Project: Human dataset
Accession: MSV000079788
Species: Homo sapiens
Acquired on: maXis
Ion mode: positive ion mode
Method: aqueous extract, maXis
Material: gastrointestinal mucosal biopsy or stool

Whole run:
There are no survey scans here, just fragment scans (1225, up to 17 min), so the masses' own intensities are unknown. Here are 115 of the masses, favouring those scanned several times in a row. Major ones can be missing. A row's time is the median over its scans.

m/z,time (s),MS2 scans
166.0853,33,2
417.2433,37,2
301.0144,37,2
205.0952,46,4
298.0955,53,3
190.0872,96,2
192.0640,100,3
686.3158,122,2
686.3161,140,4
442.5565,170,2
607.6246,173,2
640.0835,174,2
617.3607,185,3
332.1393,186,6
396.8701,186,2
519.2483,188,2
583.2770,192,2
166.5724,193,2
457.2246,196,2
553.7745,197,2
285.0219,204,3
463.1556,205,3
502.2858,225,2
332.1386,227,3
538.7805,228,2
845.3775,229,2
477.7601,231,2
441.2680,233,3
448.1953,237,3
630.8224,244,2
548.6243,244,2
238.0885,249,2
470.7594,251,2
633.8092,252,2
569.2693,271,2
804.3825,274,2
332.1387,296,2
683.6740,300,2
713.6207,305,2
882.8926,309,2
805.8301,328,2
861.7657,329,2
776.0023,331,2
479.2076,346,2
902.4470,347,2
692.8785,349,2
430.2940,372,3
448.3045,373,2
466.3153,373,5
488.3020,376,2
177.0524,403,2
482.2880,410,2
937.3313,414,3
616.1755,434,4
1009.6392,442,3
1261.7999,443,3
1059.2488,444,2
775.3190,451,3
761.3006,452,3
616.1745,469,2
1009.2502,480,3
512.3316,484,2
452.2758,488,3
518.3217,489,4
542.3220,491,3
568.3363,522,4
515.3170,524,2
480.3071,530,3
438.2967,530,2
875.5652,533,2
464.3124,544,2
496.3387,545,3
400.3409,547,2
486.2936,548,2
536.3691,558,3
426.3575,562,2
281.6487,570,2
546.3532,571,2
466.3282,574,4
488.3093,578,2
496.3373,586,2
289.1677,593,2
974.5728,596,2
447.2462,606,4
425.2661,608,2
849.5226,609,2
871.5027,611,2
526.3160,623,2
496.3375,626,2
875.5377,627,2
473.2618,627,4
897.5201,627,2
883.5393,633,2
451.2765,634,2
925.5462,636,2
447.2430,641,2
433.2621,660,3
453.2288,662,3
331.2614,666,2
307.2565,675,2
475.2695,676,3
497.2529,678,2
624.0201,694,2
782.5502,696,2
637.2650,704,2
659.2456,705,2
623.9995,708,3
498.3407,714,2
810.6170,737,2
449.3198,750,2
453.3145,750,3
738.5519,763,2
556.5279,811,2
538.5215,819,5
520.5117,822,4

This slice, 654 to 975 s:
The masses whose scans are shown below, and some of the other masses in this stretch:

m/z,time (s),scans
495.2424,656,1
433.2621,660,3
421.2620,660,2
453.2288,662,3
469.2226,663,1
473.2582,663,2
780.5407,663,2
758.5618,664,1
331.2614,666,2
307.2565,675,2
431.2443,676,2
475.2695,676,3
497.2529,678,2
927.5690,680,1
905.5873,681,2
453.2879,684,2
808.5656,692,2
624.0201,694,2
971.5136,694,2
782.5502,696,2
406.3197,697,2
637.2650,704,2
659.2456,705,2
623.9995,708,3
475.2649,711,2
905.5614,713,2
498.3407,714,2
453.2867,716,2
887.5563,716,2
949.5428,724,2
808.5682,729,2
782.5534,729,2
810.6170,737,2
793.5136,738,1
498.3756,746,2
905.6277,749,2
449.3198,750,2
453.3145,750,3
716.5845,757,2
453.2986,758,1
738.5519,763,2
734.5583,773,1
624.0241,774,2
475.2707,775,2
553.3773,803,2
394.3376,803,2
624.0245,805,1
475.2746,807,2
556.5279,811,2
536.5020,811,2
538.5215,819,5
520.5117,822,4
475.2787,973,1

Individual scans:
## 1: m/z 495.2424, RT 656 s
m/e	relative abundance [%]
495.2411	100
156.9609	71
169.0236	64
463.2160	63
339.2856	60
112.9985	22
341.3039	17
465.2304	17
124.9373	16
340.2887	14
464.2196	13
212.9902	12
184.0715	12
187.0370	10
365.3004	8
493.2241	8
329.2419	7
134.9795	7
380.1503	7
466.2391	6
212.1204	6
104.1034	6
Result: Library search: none. No confident formula. Mass differences fit CH2O to 465.2304, CH4O to 463.2160.

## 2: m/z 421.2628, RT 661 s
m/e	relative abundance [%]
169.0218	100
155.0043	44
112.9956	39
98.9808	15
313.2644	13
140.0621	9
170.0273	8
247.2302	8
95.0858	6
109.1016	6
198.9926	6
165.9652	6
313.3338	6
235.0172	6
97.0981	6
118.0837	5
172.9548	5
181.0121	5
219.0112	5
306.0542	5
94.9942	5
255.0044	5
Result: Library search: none. No confident formula. By mass alone: 169.0218 C6H5N2O4+, 109.1016 C8H13+, 95.0858 C7H11+.

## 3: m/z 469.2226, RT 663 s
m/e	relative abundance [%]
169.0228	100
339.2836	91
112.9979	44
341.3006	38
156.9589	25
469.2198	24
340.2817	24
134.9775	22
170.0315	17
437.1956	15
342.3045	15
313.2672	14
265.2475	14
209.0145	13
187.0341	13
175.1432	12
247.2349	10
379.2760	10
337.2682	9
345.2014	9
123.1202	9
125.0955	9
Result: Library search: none. No confident formula. Mass differences fit CH4O to 437.1956.

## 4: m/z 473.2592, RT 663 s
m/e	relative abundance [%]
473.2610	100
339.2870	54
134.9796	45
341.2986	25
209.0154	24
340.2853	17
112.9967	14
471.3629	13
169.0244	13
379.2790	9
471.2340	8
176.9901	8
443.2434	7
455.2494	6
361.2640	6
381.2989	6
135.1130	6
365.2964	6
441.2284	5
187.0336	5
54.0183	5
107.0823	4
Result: Tentative composition C22H43NaO7P+. Another ion of the same compound would help confirm this. (p = 0.54).
Peaks: m/z 134.9796 CH5NaO4P+ | m/z 176.9901 C3H7NaO5P+ | m/z 379.2790 C21H40NaO4+ loss of CH3O3P | m/z 455.2494 C22H41NaO6P+ loss of H2O | m/z 473.2610 precursor

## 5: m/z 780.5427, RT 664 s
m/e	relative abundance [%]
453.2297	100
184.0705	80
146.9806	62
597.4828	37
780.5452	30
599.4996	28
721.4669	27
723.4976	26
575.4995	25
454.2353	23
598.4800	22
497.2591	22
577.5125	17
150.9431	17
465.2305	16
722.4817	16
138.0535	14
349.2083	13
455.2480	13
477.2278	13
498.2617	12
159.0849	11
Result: Tentative composition C42H80NNaO8P+. This scan alone may not settle the call. (p = 0.82).
Peaks: m/z 138.0535 C7H8NO2+ | m/z 146.9806 C2H5NaO4P+ | m/z 150.9431 C2O6P+ | m/z 455.2480 C22H41NaO6P+ | m/z 497.2591 C24H43NaO7P+ | m/z 721.4669 C39H71NaO8P+ loss of C3H9N | m/z 780.5452 precursor

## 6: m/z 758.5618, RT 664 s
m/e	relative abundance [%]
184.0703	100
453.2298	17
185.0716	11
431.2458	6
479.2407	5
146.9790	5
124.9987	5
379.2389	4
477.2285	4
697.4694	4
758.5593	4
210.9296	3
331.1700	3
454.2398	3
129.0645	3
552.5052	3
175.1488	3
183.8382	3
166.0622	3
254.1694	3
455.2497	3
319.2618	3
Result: Tentative composition C42H81NO8P+. (p = 0.76). Class: Glycerophospholipids.
Peaks: m/z 124.9987 C2H6O4P+ | m/z 758.5593 precursor

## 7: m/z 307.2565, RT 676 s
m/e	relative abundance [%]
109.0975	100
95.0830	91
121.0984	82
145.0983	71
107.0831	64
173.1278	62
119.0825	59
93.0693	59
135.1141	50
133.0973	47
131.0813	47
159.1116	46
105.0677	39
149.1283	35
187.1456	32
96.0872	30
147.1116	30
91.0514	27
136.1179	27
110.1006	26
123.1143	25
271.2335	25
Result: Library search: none. No confident formula. Mass differences fit 2 H2O to 271.2335. By mass alone: 93.0693 C7H9+.

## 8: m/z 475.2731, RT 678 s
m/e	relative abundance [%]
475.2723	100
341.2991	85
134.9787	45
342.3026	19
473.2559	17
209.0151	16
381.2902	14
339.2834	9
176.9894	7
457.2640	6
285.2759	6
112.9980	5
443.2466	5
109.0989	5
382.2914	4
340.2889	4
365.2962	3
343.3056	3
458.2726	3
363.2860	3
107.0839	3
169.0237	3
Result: C22H45NaO7P+; most likely C22H45O7P as [M+Na]+. No structure assigned.

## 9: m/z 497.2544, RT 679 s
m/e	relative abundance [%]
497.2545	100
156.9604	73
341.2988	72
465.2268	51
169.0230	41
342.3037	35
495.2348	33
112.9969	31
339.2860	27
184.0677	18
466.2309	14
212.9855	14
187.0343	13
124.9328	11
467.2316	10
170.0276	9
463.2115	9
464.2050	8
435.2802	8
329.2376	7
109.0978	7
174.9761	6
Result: Elutes with scan 8, and the two masses fit one molecule, C22H45O7P, as [M+Na]+ there and [M+2Na-H]+ here. Going by this scan only: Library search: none. No confident formula. Mass differences fit CH4O to 465.2268.

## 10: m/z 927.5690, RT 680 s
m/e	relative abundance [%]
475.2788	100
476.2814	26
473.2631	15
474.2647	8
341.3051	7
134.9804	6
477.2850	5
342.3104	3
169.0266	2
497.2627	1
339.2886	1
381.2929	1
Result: Tentative composition C44H90NaO14P2+. (p = 0.88).
Peaks: m/z 134.9804 CH5NaO4P+ | m/z 341.3051 C21H41O3+

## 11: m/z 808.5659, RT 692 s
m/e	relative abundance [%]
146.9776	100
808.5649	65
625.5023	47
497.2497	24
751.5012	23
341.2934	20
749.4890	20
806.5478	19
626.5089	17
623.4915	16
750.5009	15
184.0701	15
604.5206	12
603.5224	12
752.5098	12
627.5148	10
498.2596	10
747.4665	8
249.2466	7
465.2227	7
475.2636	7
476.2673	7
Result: Tentatively CCCCCCCCCCCCCCCC(=O)OCC(COP(=O)([O-])OCC[N+](C)(C)C)OC(=O)CCCCCCCC1OOC(CCCCCCCC)O1 or a related isomer (C42H82NO11P, [M+H]+). This scan alone may not settle the call. (p = 0.59).
Peaks: m/z 465.2227 C21H38O9P+ | m/z 475.2636 C20H44O10P+ | m/z 497.2497 C22H42O10P+ | m/z 604.5206 C38H70NO4+ | m/z 627.5148 C37H71O7+ | m/z 749.4890 C39H74O11P+ loss of C3H9N | m/z 751.5012 C39H76O11P+ loss of C3H7N | m/z 808.5649 precursor

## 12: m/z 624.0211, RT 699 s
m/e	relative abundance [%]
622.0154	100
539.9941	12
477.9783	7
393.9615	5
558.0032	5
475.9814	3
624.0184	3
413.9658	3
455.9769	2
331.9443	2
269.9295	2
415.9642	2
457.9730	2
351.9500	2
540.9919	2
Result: Reads as inorganic or metal-containing ion. This scan alone may not settle the call. (p = 0.78)

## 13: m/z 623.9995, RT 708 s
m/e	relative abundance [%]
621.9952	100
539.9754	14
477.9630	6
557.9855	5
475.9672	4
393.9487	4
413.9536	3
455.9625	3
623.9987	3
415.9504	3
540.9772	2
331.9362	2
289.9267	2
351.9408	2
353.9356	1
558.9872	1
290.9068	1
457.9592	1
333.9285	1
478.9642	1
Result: Reads as inorganic or metal-containing ion. (p = 0.80)

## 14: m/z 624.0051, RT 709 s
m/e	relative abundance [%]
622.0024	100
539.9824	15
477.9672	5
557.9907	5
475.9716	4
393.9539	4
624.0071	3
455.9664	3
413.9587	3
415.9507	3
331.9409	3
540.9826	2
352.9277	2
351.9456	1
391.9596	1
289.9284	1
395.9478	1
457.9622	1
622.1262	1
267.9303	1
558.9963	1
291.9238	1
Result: Reads as inorganic or metal-containing ion. (p = 0.80)

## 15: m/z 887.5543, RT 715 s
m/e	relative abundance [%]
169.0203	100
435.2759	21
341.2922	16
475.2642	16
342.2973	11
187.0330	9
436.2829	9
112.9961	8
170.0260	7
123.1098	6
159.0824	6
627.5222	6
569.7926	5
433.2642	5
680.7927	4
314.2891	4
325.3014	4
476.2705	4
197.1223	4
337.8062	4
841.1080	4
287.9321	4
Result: Tentative composition C47H84O13P+. This scan alone may not settle the call. (p = 0.66)

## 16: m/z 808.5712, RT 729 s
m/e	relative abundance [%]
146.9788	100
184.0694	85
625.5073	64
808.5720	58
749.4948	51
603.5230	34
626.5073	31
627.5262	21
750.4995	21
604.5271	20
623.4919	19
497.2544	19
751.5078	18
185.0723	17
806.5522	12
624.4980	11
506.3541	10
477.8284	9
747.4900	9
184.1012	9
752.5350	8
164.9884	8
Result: Tentative composition C44H84NNaO8P+. Another ion of the same compound would help confirm this. (p = 0.61)

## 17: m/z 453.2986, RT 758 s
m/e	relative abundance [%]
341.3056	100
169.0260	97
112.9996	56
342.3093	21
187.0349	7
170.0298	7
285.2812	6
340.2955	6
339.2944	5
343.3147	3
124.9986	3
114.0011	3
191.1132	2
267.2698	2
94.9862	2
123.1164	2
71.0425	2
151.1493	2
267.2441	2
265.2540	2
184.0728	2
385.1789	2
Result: Tentatively CCCCCCCCCCCCCCCCCC(=O)OCC(O)COP(=O)(O)OC or a related isomer (C22H45O7P, [M+H]+). (p = 0.53). Class: Glycerophospholipids.
Candidates for C22H45O7P [M+H]+, with the chance of each: CCCCCCCCCCCCCCCCCC(=O)OCC(O)COP(=O)(O)OC 38% | CCCCCCCCCCCCCCCCCC(=O)OC(CO)COP(=O)(O)OC (in silico) 3% | other 59%
Peaks: m/z 112.9996 CH6O4P+ | m/z 187.0349 C4H12O6P+ | m/z 341.3056 C21H41O3+

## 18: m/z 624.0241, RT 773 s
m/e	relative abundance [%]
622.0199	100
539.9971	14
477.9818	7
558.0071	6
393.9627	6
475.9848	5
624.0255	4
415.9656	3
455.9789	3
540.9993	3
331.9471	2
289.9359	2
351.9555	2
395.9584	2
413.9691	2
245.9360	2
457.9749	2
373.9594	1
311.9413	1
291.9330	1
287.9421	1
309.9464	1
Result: Reads as inorganic or metal-containing ion. (p = 0.80)

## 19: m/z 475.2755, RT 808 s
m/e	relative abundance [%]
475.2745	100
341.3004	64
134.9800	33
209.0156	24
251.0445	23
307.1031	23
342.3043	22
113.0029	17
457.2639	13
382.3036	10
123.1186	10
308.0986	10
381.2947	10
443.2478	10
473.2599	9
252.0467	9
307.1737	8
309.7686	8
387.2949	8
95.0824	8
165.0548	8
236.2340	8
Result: Tentative composition C22H45NaO7P+. (p = 0.66).
Candidates for C22H45O7P [M+Na]+, with the chance of each: CCCCCCCCCCCCCCCCCC(=O)OCC(O)COP(=O)(O)OC 40% | (2-methoxy-3-phosphonooxypropyl) octadecanoate, CCCCCCCCCCCCCCCCCC(=O)OCC(COP(=O)(O)O)OC 3% | other 57%
Peaks: m/z 134.9800 CH5NaO4P+ | m/z 165.0548 C9H9O3+ | m/z 341.3004 C21H41O3+ | m/z 381.2947 C21H42NaO4+ loss of CH3O3P | m/z 387.2949 C20H45NaO3P+ loss of C2O4 | m/z 443.2478 C21H41NaO6P+ loss of CH4O | m/z 457.2639 C22H43NaO6P+ loss of H2O | m/z 475.2745 precursor

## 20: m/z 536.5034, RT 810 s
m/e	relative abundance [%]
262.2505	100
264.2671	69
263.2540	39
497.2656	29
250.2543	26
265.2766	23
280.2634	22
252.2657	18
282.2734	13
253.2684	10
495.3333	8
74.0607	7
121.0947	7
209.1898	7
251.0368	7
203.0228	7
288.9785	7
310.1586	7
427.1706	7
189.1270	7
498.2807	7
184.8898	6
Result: Tentative composition C34H66NO3+. (p = 0.54).
Peaks: m/z 74.0607 C3H8NO+ | m/z 189.1270 C13H17O+ | m/z 209.1898 C14H25O+ | m/z 252.2657 C17H34N+ | m/z 262.2505 C18H32N+ | m/z 264.2671 C18H34N+ | m/z 280.2634 C18H34NO+

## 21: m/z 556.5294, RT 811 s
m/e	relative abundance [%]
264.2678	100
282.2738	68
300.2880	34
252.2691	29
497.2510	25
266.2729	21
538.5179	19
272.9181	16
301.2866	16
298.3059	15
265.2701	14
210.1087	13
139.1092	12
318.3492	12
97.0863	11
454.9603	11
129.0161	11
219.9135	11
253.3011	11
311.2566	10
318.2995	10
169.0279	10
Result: Probably Cer 34:0;O3, C34H69NO4, as [M+H]+.

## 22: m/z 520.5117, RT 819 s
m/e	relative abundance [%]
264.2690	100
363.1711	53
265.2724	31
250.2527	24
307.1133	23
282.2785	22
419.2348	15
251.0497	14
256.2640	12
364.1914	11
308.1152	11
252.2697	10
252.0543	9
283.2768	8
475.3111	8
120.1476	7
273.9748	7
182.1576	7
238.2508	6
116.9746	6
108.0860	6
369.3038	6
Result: Tentative composition C34H66NO2+. This scan alone may not settle the call.

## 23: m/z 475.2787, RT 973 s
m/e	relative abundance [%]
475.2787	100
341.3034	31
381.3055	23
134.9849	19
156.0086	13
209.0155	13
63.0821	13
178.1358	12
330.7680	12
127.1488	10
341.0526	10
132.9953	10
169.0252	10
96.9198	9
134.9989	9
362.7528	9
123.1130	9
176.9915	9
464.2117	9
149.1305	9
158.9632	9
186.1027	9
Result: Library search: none. No confident formula. By mass alone: 127.1488 C9H19+.

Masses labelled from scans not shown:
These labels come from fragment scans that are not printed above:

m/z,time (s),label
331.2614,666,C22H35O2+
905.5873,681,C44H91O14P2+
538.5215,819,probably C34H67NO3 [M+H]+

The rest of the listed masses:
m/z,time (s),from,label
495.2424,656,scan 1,unassigned
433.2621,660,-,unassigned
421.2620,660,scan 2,unassigned
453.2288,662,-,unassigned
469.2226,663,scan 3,unassigned
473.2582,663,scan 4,tentatively C22H43NaO7P+
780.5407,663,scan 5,tentatively C42H80NNaO8P+
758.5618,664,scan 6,tentatively C42H81NO8P+
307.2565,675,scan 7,unassigned
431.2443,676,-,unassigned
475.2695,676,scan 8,probably C22H45O7P [M+Na]+
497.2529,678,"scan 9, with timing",probably [M+2Na-H]+ of the molecule that gives 475.2695 (C22H45O7P)
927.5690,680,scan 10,tentatively C44H90NaO14P2+
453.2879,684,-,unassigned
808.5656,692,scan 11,"tentatively CCCCCCCCCCCCCCCC(=O)OCC(COP(=O)([O-])OCC[N+](C)(C)C)OC(=O)CCCCCCCC1OOC(CCCCCCCC)O1 or an isomer, C42H82NO11P [M+H]+"
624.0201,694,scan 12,probably an inorganic or metal-containing ion
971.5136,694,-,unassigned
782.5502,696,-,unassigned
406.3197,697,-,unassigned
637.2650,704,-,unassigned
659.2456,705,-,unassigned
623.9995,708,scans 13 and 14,probably an inorganic or metal-containing ion
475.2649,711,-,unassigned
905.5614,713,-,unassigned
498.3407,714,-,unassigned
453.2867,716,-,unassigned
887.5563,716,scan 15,tentatively C47H84O13P+
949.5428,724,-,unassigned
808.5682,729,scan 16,tentatively C44H84NNaO8P+
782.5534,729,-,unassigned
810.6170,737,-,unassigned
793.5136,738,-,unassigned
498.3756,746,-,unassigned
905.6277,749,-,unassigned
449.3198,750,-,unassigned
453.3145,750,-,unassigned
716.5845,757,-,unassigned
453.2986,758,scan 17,"tentatively CCCCCCCCCCCCCCCCCC(=O)OCC(O)COP(=O)(O)OC or an isomer, C22H45O7P [M+H]+"
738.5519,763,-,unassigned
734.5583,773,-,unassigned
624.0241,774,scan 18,probably an inorganic or metal-containing ion
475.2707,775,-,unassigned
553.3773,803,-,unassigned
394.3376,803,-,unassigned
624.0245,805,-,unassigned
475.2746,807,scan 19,tentatively C22H45NaO7P+
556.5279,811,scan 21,"likely Cer 34:0;O3, C34H69NO4 [M+H]+"
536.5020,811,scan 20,tentatively C34H66NO3+
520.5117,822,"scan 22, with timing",probably [M+H-H2O]+ of the molecule that gives 538.5215 (C34H67NO3)
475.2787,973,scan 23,unassigned

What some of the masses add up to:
- At 676 s, 2 masses probably come from one molecule, C22H45O7P: 475.2695 [M+Na]+ and 497.2529 [M+2Na-H]+.
- At 819 s, 2 masses probably come from one molecule, C34H67NO3: 538.5215 [M+H]+ and 520.5117 [M+H-H2O]+.